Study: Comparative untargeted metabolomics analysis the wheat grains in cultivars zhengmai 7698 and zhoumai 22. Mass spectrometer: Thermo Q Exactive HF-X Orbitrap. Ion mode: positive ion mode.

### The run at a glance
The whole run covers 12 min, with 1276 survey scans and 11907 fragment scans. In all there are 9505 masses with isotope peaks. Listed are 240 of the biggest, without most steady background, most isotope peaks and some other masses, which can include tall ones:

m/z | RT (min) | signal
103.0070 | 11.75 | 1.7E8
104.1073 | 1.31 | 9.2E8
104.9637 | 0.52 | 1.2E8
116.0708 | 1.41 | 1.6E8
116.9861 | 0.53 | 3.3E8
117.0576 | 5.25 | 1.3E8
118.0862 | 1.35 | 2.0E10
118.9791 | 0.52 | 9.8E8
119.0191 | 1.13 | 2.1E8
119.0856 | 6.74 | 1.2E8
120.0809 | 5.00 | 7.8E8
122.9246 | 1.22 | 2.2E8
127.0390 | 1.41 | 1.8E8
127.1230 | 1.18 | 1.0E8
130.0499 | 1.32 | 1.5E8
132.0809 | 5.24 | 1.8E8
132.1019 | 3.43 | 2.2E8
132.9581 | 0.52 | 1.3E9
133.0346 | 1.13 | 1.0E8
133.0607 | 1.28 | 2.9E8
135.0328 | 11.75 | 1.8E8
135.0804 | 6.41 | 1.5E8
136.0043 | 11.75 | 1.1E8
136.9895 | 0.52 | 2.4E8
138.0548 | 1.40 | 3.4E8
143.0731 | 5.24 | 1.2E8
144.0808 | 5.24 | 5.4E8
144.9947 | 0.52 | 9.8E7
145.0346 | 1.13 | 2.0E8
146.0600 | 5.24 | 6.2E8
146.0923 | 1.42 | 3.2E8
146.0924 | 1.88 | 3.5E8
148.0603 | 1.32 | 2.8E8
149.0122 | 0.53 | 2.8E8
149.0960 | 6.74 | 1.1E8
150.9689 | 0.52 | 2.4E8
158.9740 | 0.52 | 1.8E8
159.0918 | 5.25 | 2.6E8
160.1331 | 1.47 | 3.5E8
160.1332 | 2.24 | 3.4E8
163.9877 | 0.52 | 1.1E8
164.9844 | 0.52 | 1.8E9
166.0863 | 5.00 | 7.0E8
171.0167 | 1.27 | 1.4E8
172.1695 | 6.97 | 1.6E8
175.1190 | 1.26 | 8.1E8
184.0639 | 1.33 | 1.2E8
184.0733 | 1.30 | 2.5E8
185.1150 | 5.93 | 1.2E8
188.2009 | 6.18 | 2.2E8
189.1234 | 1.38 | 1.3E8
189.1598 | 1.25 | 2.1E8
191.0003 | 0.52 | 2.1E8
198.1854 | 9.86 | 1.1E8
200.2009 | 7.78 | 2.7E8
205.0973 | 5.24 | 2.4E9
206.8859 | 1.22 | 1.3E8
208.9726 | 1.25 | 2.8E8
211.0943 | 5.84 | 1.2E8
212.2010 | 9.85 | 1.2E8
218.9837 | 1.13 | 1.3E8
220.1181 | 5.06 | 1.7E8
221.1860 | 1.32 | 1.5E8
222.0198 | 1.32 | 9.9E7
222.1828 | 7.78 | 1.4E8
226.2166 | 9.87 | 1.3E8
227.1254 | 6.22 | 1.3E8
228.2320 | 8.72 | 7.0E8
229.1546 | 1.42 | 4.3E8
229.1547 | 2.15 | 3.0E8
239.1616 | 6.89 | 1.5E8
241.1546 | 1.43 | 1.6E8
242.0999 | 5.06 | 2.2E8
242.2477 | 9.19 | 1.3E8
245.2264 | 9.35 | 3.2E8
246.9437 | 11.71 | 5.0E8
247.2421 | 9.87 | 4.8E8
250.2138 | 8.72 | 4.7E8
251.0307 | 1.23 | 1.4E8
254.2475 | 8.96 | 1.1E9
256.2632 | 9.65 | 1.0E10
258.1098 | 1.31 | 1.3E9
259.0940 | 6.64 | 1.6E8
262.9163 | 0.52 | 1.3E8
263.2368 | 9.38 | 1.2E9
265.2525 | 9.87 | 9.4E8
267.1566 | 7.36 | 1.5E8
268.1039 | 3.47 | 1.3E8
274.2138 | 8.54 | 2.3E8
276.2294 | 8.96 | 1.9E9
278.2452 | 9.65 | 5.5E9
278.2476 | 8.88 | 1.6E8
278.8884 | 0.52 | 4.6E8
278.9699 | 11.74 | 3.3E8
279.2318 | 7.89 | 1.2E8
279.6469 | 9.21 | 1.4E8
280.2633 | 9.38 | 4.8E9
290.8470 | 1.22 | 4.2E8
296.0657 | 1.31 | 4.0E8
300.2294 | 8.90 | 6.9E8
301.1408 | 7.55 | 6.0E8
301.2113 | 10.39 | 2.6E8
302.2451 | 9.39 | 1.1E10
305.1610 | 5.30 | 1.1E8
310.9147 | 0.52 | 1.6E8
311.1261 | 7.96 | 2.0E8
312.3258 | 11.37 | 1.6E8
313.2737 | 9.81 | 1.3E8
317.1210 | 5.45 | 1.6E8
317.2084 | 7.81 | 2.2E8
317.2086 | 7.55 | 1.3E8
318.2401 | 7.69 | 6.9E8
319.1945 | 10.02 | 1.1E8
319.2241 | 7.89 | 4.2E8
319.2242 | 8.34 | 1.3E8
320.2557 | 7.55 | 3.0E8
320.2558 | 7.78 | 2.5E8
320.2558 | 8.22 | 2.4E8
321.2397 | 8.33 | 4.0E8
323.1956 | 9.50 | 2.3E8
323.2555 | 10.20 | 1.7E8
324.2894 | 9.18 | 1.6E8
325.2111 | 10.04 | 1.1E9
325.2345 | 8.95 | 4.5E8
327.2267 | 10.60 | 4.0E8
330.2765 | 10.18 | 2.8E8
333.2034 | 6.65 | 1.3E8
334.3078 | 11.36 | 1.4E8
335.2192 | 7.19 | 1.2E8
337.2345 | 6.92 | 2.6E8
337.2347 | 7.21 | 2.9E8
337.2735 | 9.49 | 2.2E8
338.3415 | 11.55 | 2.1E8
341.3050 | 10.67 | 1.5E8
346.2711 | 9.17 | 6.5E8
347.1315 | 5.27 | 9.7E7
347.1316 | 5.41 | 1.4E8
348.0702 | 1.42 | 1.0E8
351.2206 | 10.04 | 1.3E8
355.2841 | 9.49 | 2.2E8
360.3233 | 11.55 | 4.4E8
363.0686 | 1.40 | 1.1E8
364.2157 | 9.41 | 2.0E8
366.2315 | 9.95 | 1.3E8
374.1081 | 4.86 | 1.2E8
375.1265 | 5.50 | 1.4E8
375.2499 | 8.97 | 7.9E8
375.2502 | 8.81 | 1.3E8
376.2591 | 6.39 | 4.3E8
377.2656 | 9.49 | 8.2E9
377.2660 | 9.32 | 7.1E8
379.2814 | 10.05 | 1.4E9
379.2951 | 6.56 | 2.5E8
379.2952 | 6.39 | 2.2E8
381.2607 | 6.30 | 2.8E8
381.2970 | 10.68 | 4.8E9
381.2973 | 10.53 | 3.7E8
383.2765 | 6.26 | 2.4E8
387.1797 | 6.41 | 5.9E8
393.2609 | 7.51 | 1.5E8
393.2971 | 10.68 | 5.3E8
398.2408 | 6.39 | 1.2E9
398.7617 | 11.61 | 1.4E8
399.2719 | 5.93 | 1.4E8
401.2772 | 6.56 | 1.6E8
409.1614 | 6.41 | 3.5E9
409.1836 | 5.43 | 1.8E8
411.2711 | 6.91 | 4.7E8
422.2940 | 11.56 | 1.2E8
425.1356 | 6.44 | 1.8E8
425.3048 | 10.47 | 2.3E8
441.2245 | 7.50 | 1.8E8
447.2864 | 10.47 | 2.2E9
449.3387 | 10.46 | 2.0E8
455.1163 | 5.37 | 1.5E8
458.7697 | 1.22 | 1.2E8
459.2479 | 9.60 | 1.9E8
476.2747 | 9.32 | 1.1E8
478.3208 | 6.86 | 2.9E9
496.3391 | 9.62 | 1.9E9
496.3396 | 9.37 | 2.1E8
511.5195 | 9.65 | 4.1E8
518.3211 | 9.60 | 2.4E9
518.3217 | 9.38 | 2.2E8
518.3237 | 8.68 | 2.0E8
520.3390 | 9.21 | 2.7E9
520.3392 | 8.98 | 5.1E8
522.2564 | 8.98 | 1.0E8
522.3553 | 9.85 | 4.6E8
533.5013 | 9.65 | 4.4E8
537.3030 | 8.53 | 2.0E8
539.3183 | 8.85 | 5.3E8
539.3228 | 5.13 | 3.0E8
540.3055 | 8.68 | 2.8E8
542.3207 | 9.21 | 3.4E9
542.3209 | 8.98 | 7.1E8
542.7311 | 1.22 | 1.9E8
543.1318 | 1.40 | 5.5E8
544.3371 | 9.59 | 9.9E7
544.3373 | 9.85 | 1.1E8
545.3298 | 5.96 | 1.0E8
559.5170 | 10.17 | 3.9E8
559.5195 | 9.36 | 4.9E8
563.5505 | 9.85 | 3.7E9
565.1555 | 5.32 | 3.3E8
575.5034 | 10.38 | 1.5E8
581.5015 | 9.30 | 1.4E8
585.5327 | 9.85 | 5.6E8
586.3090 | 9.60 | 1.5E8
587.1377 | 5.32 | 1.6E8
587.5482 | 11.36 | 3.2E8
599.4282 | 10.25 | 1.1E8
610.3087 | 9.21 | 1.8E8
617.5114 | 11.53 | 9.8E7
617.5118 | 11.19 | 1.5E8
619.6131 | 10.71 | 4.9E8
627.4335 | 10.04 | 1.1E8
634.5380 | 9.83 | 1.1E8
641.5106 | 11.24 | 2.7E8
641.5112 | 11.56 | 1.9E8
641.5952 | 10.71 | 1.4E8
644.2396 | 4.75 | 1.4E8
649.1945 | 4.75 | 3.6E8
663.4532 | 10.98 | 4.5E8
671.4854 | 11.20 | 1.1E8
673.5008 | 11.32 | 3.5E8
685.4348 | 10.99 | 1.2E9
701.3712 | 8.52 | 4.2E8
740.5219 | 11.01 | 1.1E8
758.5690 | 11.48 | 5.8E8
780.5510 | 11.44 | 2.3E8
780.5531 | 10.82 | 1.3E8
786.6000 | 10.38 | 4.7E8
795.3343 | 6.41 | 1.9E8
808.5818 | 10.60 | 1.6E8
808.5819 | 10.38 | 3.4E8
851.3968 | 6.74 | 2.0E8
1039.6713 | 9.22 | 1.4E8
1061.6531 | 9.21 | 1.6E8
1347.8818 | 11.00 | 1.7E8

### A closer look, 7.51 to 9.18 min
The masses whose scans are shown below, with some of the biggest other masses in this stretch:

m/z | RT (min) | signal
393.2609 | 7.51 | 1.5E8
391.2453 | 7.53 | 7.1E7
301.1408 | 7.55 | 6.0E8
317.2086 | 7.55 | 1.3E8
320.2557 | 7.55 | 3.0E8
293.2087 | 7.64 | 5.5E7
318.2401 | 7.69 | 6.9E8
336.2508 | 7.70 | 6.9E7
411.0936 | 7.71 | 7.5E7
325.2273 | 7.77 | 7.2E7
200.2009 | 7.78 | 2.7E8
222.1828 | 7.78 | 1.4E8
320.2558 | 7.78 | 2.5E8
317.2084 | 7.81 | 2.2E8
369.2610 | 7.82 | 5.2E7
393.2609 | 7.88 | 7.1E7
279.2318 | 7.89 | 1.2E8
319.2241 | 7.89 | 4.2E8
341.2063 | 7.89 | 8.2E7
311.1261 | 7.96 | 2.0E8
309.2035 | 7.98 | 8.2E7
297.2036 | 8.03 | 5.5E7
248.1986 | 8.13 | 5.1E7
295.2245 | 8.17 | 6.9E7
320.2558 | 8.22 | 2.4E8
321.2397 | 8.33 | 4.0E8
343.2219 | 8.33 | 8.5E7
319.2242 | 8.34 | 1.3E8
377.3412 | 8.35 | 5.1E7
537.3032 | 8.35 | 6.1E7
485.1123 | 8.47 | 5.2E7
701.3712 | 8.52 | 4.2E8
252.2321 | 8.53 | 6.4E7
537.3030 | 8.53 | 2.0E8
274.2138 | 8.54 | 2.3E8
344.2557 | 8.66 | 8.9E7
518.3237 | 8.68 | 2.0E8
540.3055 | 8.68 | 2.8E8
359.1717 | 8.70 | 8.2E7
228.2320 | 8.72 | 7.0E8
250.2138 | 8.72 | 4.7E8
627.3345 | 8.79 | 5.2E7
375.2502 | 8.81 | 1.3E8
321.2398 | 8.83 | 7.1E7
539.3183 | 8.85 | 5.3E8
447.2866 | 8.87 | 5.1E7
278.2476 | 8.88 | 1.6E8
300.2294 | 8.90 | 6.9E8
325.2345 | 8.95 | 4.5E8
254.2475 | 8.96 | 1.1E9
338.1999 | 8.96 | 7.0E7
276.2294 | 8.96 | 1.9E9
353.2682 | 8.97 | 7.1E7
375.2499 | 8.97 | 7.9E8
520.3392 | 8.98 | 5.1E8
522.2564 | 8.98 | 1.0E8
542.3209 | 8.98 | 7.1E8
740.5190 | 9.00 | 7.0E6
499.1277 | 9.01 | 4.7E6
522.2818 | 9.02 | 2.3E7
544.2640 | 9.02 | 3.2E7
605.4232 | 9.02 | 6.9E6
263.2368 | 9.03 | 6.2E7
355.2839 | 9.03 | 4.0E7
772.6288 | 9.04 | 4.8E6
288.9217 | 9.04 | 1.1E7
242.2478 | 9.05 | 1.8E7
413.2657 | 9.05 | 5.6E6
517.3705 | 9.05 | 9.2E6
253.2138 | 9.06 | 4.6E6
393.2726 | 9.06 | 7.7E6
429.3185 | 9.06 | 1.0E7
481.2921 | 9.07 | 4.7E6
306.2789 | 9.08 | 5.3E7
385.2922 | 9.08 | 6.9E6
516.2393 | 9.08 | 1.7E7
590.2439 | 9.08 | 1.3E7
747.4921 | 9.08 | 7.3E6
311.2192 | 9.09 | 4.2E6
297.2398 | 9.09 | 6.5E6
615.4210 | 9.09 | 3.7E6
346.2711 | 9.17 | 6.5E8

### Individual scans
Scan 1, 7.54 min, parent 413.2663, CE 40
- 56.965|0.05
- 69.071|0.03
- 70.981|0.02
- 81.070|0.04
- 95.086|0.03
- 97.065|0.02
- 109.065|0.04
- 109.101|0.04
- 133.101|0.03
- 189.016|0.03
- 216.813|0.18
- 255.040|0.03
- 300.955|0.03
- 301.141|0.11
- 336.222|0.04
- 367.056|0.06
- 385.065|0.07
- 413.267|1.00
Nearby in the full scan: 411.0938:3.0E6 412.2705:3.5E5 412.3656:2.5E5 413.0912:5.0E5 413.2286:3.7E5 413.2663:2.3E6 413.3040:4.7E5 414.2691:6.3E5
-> Best ion formula, uncertain: C24H38NaO4+.

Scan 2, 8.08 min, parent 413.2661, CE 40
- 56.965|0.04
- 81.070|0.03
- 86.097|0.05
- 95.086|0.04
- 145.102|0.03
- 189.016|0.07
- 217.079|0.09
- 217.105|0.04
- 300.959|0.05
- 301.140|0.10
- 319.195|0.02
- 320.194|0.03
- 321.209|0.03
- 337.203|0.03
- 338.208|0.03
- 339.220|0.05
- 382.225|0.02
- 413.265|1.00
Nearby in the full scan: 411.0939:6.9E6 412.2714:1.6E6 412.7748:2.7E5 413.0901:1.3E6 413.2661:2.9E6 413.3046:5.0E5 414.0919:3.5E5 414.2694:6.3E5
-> Mass differences fit CH5N to 382.225. Fragments with one fitting formula: 145.102 C11H13+, 95.086 C7H11+, 86.097 C5H12N+, 81.070 C6H9+. Possible markers: 86.097 (leucine or isoleucine immonium). Formula: undetermined. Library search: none.

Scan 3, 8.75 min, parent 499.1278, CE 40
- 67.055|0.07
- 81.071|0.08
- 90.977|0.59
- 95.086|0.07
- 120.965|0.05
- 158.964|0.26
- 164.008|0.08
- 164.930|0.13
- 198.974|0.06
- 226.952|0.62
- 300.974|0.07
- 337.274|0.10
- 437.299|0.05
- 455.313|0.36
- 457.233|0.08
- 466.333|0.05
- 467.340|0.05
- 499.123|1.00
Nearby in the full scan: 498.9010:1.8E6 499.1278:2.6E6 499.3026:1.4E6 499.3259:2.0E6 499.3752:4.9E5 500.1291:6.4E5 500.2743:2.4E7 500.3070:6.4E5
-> Fragments with one fitting formula: 95.086 C7H11+, 81.071 C6H9+, 67.055 C5H7+. Formula: undetermined. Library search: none. The spectrum may be mixed.

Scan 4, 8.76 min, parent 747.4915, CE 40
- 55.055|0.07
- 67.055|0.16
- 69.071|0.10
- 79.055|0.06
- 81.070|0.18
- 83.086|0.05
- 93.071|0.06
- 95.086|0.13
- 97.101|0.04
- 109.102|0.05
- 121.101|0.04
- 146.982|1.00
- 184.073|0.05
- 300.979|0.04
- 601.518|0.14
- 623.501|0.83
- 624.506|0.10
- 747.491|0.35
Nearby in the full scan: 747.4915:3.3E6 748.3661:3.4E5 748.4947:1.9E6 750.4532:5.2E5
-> Fragments with one fitting formula: 95.086 C7H11+, 93.071 C7H9+, 83.086 C6H11+, 81.070 C6H9+, 79.055 C6H7+, 69.071 C5H9+, 67.055 C5H7+, 55.055 C4H7+. Formula: undetermined. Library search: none.

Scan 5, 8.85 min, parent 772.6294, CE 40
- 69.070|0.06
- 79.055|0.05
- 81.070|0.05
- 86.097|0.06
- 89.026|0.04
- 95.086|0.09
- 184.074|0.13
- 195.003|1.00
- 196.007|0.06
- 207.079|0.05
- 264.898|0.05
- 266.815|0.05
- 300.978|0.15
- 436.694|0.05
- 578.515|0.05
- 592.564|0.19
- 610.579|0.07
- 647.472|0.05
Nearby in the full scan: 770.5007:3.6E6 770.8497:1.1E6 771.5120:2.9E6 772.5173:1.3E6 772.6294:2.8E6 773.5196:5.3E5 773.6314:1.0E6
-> Composition C44H86NO9+; not identified further. This scan alone may not settle the call. Some main peaks are unassigned, so the spectrum may be mixed.

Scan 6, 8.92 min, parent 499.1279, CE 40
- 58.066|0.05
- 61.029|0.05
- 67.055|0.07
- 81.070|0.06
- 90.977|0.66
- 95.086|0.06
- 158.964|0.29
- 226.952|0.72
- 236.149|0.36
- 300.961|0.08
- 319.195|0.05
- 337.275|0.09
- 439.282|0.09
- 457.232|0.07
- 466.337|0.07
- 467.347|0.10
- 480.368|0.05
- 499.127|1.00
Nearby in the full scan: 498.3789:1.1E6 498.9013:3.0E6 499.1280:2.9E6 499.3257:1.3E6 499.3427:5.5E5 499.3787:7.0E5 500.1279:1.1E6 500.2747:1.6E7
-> Fragments with one fitting formula: 95.086 C7H11+, 81.070 C6H9+, 67.055 C5H7+, 61.029 C2H5O2+, 58.066 C3H8N+. Formula: undetermined. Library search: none. The spectrum may be mixed.

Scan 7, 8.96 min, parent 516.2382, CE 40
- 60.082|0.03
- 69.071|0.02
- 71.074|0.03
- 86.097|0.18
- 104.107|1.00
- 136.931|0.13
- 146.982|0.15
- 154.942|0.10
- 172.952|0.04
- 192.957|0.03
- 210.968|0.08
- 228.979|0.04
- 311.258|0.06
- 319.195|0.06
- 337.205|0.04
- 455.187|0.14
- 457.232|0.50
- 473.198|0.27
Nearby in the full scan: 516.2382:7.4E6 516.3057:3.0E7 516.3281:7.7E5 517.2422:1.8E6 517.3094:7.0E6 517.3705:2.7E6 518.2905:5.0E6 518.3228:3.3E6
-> Fragments with one fitting formula: 104.107 C5H14NO+, 86.097 C5H12N+. Possible markers: 104.107 (choline), 86.097 (leucine or isoleucine immonium). Formula: undetermined. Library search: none. The spectrum may be mixed.

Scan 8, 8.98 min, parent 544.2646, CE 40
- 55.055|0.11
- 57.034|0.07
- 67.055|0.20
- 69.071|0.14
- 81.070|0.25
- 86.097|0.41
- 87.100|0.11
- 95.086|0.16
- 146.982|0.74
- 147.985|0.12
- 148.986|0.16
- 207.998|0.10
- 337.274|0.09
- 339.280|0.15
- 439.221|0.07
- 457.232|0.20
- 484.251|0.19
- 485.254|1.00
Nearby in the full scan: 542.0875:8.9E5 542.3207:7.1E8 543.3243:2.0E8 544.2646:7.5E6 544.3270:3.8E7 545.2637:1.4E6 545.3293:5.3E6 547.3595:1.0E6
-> A weak lead: LPS 18:2, C24H44NO9P, [M+Na]+. The spectrum may be mixed.
Assigned peaks: m/z 207.998 C3H8NNaO6P+; m/z 146.982 C2H5NaO4P+; m/z 95.086 C7H11+; m/z 86.097 C5H12N+; m/z 81.070 C6H9+; m/z 69.071 C5H9+; m/z 67.055 C5H7+; m/z 57.034 C3H5O+; m/z 55.055 C4H7+

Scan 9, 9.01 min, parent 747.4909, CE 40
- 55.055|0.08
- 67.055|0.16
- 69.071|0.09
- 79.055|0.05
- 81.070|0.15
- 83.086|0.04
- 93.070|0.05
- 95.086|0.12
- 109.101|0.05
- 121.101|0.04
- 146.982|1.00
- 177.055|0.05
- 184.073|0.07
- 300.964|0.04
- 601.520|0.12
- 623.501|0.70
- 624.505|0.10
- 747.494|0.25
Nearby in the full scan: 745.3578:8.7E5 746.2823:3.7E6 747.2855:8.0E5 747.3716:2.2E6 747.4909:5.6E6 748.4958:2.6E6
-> Fragments with one fitting formula: 95.086 C7H11+, 93.070 C7H9+, 81.070 C6H9+, 79.055 C6H7+, 69.071 C5H9+, 67.055 C5H7+, 55.055 C4H7+. Formula candidates: C41H73NaO8P+, score 0.13. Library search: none.

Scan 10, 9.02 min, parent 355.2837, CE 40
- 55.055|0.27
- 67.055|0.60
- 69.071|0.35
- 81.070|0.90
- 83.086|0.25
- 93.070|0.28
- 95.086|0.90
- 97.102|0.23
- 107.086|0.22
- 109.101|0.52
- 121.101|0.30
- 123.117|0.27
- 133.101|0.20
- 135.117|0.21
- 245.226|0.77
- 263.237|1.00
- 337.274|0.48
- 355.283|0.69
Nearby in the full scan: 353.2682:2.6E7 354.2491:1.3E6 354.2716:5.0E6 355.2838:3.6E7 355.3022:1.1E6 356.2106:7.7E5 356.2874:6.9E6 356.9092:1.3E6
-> Level 3: C21H38O4 | [M+H]+ | MG 18:2 or isomer. (monoacylglycerol).
Assigned peaks: m/z 355.283 C21H39O4+ (precursor); m/z 337.274 C21H37O3+; m/z 263.237 C18H31O+; m/z 245.226 C18H29+; m/z 135.117 C10H15+; m/z 133.101 C10H13+; m/z 123.117 C9H15+; m/z 121.101 C9H13+; m/z 109.101 C8H13+; m/z 107.086 C8H11+; m/z 97.102 C7H13+; m/z 95.086 C7H11+; m/z 93.070 C7H9+; m/z 83.086 C6H11+; m/z 81.070 C6H9+

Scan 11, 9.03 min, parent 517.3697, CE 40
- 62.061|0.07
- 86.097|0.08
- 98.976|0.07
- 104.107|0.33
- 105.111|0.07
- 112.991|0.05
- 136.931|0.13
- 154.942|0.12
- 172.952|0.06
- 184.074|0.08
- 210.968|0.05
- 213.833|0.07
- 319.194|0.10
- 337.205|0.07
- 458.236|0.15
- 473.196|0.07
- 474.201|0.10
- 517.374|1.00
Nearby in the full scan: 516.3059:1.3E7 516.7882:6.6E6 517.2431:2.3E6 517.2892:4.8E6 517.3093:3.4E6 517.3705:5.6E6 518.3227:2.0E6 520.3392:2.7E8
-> Fragments with one fitting formula: 104.107 C5H14NO+, 86.097 C5H12N+, 62.061 C2H8NO+. Possible markers: 104.107 (choline). Formula: undetermined. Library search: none. The spectrum may be mixed.

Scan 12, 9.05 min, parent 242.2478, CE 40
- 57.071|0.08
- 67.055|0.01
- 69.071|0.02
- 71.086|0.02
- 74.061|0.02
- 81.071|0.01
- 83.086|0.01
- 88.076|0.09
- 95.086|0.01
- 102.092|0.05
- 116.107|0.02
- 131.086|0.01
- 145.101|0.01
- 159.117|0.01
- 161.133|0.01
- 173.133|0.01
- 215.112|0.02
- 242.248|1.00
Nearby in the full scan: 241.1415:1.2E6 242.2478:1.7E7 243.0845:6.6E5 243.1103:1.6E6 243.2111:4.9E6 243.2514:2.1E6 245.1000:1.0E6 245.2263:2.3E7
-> [M+H]+ of C15H31NO; a weak lead is Pentadecanamide, CCCCCCCCCCCCCCC(N)=O or something close to it. Class: Fatty Acyls.
Structure candidates for C15H31NO [M+H]+, most likely first: Pentadecanamide, CCCCCCCCCCCCCCC(N)=O (0.29); not listed (0.71)
Assigned peaks: m/z 242.248 C15H32NO+ (precursor); m/z 116.107 C6H14NO+; m/z 102.092 C5H12NO+; m/z 95.086 C7H11+; m/z 88.076 C4H10NO+; m/z 83.086 C6H11+; m/z 81.071 C6H9+; m/z 74.061 C3H8NO+; m/z 71.086 C5H11+; m/z 69.071 C5H9+; m/z 67.055 C5H7+; m/z 57.071 C4H9+

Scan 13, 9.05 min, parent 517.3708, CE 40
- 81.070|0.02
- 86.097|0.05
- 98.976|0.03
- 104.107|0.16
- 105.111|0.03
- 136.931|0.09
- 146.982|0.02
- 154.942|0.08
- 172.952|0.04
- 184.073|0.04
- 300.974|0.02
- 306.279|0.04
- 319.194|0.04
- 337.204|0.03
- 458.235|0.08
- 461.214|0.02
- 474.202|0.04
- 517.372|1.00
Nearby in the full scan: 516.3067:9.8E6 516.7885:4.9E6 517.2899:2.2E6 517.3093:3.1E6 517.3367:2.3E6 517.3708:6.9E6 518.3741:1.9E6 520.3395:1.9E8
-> Fragments with one fitting formula: 104.107 C5H14NO+, 86.097 C5H12N+, 81.070 C6H9+. Possible markers: 104.107 (choline). Formula: undetermined. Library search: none. The spectrum may be mixed.

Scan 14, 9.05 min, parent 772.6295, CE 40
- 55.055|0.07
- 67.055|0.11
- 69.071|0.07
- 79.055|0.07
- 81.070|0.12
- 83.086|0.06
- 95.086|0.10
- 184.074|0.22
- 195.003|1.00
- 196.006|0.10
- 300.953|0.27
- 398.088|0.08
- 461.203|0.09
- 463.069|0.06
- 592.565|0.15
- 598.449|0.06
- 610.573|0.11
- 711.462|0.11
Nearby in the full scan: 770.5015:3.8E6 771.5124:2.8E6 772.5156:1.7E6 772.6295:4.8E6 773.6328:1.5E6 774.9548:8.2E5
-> Composition C44H86NO9+; not identified further. This scan alone may not settle the call. Some main peaks are unassigned, so the spectrum may be mixed.

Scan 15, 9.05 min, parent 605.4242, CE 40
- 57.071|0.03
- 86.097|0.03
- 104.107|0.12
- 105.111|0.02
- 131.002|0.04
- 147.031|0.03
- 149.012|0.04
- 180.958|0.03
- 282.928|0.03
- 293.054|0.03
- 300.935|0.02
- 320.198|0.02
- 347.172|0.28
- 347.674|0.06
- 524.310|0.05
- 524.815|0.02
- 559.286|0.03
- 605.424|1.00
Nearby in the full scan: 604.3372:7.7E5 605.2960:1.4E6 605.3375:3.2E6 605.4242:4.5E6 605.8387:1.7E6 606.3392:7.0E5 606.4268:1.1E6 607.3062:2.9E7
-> Fragments with one fitting formula: 104.107 C5H14NO+, 86.097 C5H12N+, 57.071 C4H9+. Possible markers: 104.107 (choline). Formula: undetermined. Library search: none. The spectrum may be mixed.

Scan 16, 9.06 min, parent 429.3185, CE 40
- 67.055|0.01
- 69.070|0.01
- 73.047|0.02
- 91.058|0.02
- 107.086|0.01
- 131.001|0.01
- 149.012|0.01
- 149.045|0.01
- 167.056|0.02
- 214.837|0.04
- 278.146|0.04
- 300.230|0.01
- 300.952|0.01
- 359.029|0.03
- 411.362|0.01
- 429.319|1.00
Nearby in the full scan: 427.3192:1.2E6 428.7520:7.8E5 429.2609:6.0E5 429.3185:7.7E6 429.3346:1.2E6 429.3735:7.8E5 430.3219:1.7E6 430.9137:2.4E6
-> Likely siloxane background ion.

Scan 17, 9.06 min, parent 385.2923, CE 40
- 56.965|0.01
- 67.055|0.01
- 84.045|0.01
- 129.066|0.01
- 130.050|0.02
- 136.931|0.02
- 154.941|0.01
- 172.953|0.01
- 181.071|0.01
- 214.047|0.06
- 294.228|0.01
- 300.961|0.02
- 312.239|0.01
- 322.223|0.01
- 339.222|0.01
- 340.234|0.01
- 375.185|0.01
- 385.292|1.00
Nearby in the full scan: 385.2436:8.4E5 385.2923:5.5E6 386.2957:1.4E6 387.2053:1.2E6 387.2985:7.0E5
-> Fragments with one fitting formula: 130.050 C5H8NO3+, 129.066 C5H9N2O2+, 84.045 C4H6NO+, 67.055 C5H7+. Formula: undetermined. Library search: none.

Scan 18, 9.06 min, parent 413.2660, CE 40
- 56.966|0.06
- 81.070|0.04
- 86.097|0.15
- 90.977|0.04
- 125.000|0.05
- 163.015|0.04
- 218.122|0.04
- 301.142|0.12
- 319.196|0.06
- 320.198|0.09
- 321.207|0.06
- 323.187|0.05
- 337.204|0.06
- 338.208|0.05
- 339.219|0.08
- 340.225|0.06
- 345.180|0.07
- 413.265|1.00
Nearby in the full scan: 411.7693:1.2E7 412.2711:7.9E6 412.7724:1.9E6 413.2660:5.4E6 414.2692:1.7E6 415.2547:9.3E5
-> Fragments with one fitting formula: 86.097 C5H12N+, 81.070 C6H9+. Formula: undetermined. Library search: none.

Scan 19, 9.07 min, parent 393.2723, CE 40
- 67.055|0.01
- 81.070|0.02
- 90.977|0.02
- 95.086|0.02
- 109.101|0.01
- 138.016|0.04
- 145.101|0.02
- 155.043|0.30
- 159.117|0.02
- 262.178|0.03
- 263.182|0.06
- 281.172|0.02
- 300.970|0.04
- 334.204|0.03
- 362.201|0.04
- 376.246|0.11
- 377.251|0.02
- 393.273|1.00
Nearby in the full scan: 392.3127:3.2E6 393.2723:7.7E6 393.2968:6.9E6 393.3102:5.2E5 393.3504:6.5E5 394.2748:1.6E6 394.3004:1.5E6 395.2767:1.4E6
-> [M+Na]+ of C20H38N2O4; probably 4-amino-2-(hexadecanoylamino)-4-oxobutanoic acid, CCCCCCCCCCCCCCCC(=O)NC(CC(N)=O)C(=O)O or a near isomer. The spectrum may be mixed.
Structure candidates for C20H38N2O4 [M+Na]+, most likely first: 4-amino-2-(hexadecanoylamino)-4-oxobutanoic acid, CCCCCCCCCCCCCCCC(=O)NC(CC(N)=O)C(=O)O (0.33); not listed (0.67)
Assigned peaks: m/z 393.273 C20H38N2NaO4+ (precursor); m/z 376.246 C20H35NNaO4+; m/z 262.178 C14H25NNaO2+; m/z 159.117 C12H15+; m/z 155.043 C4H8N2NaO3+; m/z 145.101 C11H13+; m/z 138.016 C4H5NNaO3+; m/z 109.101 C8H13+; m/z 95.086 C7H11+; m/z 81.070 C6H9+; m/z 67.055 C5H7+

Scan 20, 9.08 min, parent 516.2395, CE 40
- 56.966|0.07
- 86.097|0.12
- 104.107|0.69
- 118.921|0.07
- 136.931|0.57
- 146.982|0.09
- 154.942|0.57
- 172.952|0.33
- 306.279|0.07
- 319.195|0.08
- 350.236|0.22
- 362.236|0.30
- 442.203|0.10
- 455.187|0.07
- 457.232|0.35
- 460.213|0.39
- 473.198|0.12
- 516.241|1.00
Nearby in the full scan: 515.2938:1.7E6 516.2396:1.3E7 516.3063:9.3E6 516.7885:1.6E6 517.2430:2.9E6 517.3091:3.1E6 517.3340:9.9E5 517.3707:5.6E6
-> Fragments with one fitting formula: 104.107 C5H14NO+, 86.097 C5H12N+. Possible markers: 104.107 (choline), 86.097 (leucine or isoleucine immonium). Formula: undetermined. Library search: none.

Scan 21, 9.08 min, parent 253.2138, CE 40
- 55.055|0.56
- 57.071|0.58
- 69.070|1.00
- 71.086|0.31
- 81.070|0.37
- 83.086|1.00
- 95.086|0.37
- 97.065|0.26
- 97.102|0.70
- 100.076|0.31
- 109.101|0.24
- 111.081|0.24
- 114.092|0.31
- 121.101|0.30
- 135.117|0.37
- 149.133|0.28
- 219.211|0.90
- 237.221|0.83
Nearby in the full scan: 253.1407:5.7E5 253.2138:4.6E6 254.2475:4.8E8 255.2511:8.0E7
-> Fragments with one fitting formula: 71.086 C5H11+, 57.071 C4H9+. Formula: undetermined. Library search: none.

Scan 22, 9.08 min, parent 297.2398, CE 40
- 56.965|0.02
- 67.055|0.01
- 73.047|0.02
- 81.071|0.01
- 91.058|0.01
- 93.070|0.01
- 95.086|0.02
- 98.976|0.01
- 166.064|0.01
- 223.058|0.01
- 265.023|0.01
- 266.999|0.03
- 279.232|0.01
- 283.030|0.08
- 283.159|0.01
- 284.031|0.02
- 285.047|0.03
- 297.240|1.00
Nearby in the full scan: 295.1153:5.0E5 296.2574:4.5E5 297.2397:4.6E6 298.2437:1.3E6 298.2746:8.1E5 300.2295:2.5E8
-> Fragments with one fitting formula: 95.086 C7H11+, 93.070 C7H9+, 81.071 C6H9+, 67.055 C5H7+. Formula: undetermined. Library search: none.

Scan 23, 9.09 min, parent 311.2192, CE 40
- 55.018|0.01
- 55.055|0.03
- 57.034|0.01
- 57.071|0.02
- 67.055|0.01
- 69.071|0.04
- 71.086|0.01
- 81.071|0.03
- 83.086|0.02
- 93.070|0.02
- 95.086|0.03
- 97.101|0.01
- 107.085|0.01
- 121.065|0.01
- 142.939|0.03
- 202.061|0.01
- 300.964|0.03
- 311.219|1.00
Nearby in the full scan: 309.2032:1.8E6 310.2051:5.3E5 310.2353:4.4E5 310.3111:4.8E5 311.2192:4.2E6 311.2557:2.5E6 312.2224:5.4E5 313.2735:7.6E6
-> Best ion formula, uncertain: C16H32NaO4+.
Assigned peaks: m/z 311.219 C16H32NaO4+ (precursor); m/z 121.065 C8H9O+; m/z 107.085 C8H11+; m/z 97.101 C7H13+; m/z 95.086 C7H11+; m/z 93.070 C7H9+; m/z 83.086 C6H11+; m/z 81.071 C6H9+; m/z 71.086 C5H11+; m/z 69.071 C5H9+; m/z 67.055 C5H7+; m/z 57.071 C4H9+; m/z 57.034 C3H5O+; m/z 55.055 C4H7+; m/z 55.018 C3H3O+

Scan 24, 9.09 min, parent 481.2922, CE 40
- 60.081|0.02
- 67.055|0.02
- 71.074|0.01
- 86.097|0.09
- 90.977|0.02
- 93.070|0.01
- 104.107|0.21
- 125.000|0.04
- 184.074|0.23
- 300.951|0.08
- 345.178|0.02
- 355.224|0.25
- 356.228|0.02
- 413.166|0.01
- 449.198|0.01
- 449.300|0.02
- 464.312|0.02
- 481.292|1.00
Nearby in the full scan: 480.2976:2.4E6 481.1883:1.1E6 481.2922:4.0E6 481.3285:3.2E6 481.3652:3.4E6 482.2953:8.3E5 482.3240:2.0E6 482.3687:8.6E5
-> Fragments with one fitting formula: 104.107 C5H14NO+, 86.097 C5H12N+, 67.055 C5H7+, 60.081 C3H10N+. Possible markers: 104.107 (choline). Formula: undetermined. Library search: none. The spectrum may be mixed.

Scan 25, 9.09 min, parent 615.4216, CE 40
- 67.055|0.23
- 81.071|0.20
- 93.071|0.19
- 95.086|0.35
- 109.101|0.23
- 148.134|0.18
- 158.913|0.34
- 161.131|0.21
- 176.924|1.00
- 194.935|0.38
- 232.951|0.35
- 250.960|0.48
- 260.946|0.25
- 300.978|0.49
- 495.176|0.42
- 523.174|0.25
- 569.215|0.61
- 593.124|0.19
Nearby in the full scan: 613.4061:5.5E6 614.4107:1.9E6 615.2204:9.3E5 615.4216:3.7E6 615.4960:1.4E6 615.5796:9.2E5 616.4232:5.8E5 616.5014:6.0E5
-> Fragments with one fitting formula: 148.134 C7H18NO2+, 109.101 C8H13+, 95.086 C7H11+, 93.071 C7H9+, 81.071 C6H9+, 67.055 C5H7+. Formula: undetermined. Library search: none.

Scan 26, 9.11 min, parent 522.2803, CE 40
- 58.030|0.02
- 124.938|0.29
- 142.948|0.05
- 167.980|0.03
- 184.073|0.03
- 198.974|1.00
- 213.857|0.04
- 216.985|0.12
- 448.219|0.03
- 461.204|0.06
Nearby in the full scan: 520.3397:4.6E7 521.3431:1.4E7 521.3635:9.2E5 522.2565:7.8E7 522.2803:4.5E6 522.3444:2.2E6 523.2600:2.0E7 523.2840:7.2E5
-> Appears at about the same time as scan 8, and together they fit one molecule, C24H44NO9P, as [M+Na]+ there and [M+H]+ here. From this scan alone: Composition C22H46NNaO9P+; not identified further. Another ion of the same compound would help confirm this. The spectrum may be mixed.

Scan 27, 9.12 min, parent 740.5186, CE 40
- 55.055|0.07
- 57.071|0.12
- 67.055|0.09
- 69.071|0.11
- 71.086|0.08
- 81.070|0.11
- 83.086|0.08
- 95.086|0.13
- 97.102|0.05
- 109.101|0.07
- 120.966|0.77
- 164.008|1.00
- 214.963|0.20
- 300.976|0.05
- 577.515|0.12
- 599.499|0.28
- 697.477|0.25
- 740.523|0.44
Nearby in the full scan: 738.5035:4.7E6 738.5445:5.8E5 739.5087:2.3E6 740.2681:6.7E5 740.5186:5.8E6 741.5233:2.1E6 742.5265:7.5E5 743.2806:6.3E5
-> Likely formula C39H76NO8P ([M+Na]+, ion C39H76NNaO8P+). Class: Glycerophospholipids.
Assigned peaks: m/z 740.523 C39H76NNaO8P+ (precursor); m/z 697.477 C37H71NaO8P+; m/z 164.008 C2H8NNaO4P+; m/z 109.101 C8H13+; m/z 97.102 C7H13+; m/z 95.086 C7H11+; m/z 83.086 C6H11+; m/z 81.070 C6H9+; m/z 71.086 C5H11+; m/z 69.071 C5H9+; m/z 67.055 C5H7+; m/z 57.071 C4H9+; m/z 55.055 C4H7+

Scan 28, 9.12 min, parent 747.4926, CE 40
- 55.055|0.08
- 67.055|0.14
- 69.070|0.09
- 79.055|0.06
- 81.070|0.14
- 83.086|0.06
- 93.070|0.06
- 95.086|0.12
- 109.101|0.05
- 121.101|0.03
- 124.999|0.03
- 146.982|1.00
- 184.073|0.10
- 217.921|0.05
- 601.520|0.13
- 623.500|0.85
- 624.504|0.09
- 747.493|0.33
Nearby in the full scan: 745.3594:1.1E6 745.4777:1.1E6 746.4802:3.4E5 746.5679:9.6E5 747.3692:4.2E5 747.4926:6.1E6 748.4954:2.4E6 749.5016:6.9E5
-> Fragments with one fitting formula: 95.086 C7H11+, 93.070 C7H9+, 83.086 C6H11+, 81.070 C6H9+, 79.055 C6H7+, 69.070 C5H9+, 67.055 C5H7+, 55.055 C4H7+. Formula candidates: C41H73NaO8P+, score 0.38. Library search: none.

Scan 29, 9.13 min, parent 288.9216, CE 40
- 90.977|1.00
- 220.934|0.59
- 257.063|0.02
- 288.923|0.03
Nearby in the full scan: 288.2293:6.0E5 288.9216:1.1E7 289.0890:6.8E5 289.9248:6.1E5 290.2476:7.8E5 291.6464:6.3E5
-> Likely inorganic or metal-containing ion. This scan alone may not settle the call.

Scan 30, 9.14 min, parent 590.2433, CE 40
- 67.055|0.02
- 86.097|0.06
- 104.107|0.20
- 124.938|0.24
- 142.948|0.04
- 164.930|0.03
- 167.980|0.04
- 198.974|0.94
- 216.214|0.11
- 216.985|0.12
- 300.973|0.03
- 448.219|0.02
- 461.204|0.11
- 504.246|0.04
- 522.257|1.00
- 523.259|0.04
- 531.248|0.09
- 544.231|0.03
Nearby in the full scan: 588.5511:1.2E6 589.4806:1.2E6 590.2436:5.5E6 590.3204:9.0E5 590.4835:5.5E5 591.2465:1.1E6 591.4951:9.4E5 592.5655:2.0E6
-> Best ion formula, uncertain: C26H40NO14+.
Assigned peaks: m/z 461.204 C21H33O11+; m/z 104.107 C5H14NO+; m/z 86.097 C5H12N+

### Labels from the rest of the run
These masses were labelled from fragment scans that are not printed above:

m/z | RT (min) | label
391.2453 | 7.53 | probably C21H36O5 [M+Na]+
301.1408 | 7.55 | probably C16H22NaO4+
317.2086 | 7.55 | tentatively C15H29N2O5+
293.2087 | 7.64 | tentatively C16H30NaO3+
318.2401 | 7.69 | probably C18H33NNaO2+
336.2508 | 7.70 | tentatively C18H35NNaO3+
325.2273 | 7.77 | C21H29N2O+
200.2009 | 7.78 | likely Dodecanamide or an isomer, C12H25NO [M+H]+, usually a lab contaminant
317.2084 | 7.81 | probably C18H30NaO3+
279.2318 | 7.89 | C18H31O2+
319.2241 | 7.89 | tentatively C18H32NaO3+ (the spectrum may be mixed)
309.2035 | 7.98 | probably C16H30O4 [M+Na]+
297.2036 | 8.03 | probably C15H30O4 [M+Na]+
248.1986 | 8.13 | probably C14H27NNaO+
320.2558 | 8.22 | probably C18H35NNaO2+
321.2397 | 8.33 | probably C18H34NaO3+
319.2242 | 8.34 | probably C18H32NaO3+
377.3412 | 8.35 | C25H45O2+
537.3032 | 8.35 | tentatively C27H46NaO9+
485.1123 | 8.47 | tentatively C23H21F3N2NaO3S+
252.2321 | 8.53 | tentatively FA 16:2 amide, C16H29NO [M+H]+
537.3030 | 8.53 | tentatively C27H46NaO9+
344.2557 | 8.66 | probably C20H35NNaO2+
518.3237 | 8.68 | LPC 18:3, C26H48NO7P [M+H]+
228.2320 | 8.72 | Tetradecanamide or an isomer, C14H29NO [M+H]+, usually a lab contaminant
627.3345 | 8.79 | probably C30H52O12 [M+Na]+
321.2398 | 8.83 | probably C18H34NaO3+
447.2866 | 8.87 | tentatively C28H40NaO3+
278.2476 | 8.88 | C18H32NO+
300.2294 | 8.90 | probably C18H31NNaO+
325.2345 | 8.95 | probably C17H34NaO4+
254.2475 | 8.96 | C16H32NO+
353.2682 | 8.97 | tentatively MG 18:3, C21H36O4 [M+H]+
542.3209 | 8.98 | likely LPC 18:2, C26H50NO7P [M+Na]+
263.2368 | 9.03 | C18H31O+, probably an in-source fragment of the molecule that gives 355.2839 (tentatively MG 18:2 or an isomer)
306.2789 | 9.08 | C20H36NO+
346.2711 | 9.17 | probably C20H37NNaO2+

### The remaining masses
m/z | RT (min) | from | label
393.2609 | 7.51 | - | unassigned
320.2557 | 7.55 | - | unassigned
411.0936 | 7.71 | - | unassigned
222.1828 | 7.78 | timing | probably [M+Na]+ of the molecule that gives 200.2009 (likely Dodecanamide or an isomer), usually a lab contaminant
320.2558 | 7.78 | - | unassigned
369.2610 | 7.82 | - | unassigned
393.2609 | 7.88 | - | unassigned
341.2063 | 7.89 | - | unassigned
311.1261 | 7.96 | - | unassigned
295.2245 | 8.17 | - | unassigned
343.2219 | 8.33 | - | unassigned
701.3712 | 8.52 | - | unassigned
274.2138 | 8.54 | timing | probably [M+Na]+ of the molecule that gives 252.2321 (tentatively FA 16:2 amide)
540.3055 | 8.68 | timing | probably [M+Na]+ of the molecule that gives 518.3237 (LPC 18:3)
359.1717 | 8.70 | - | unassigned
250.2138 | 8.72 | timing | probably [M+Na]+ of the molecule that gives 228.2320 (Tetradecanamide or an isomer), usually a lab contaminant
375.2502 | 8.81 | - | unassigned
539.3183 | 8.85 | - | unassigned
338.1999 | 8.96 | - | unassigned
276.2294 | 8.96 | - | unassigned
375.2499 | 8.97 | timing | probably [M+Na]+ of the molecule that gives 353.2682 (tentatively MG 18:3)
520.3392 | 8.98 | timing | probably [M+H]+ of the molecule that gives 542.3209 (likely LPC 18:2)
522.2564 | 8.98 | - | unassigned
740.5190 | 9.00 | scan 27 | probably C39H76NO8P [M+Na]+
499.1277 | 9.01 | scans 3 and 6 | unassigned
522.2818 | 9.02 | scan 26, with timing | probably C22H46NNaO9P+ (the spectrum may be mixed), though it may just be [M+H]+ of the molecule that gives 544.2640 (tentatively LPS 18:2)
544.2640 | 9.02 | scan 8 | tentatively LPS 18:2, C24H44NO9P [M+Na]+ (the spectrum may be mixed)
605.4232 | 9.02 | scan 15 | unassigned
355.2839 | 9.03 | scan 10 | tentatively MG 18:2 or an isomer, C21H38O4 [M+H]+
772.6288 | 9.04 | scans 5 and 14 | probably C44H86NO9+ (the spectrum may be mixed)
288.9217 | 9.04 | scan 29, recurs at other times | probably an inorganic or metal-containing ion (perhaps background, or a peak's tail)
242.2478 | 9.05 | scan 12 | tentatively Pentadecanamide or an isomer, C15H31NO [M+H]+
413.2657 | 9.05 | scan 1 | tentatively C24H38NaO4+
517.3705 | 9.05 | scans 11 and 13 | unassigned
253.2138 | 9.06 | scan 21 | unassigned
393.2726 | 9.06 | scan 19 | likely 4-amino-2-(hexadecanoylamino)-4-oxobutanoic acid or an isomer, C20H38N2O4 [M+Na]+ (the spectrum may be mixed)
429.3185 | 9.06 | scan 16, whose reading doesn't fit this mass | unassigned
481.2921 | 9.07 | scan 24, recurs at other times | unassigned (perhaps background, or a peak's tail)
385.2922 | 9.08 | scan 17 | unassigned
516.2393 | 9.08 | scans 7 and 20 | unassigned
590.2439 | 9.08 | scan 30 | tentatively C26H40NO14+
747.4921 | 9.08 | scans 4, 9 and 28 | unassigned
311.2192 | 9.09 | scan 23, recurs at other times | tentatively C16H32NaO4+ (perhaps background, or a peak's tail)
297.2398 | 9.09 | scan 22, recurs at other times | unassigned (perhaps background, or a peak's tail)
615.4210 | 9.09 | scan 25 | unassigned

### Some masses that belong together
- At 7.78 min, 2 masses probably come from one molecule, likely Dodecanamide or an isomer (C12H25NO), usually a lab contaminant: 200.2009 [M+H]+ and 222.1828 [M+Na]+.
- At 8.53 min, 2 masses probably come from one molecule, tentatively FA 16:2 amide (C16H29NO): 252.2321 [M+H]+ and 274.2138 [M+Na]+.
- At 8.68 min, 2 masses probably come from one molecule, LPC 18:3 (C26H48NO7P): 518.3237 [M+H]+ and 540.3055 [M+Na]+.
- At 8.72 min, 2 masses probably come from one molecule, Tetradecanamide or an isomer (C14H29NO), usually a lab contaminant: 228.2320 [M+H]+ and 250.2138 [M+Na]+.
- At 8.97 min, 2 masses probably come from one molecule, tentatively MG 18:3 (C21H36O4): 353.2682 [M+H]+ and 375.2499 [M+Na]+.
- At 8.98 min, 2 masses probably come from one molecule, likely LPC 18:2 (C26H50NO7P): 542.3209 [M+Na]+ and 520.3392 [M+H]+.
- At 9.03 min, 2 masses probably come from one molecule, tentatively MG 18:2 or an isomer (C21H38O4): 355.2839 [M+H]+ and 263.2368 fragment.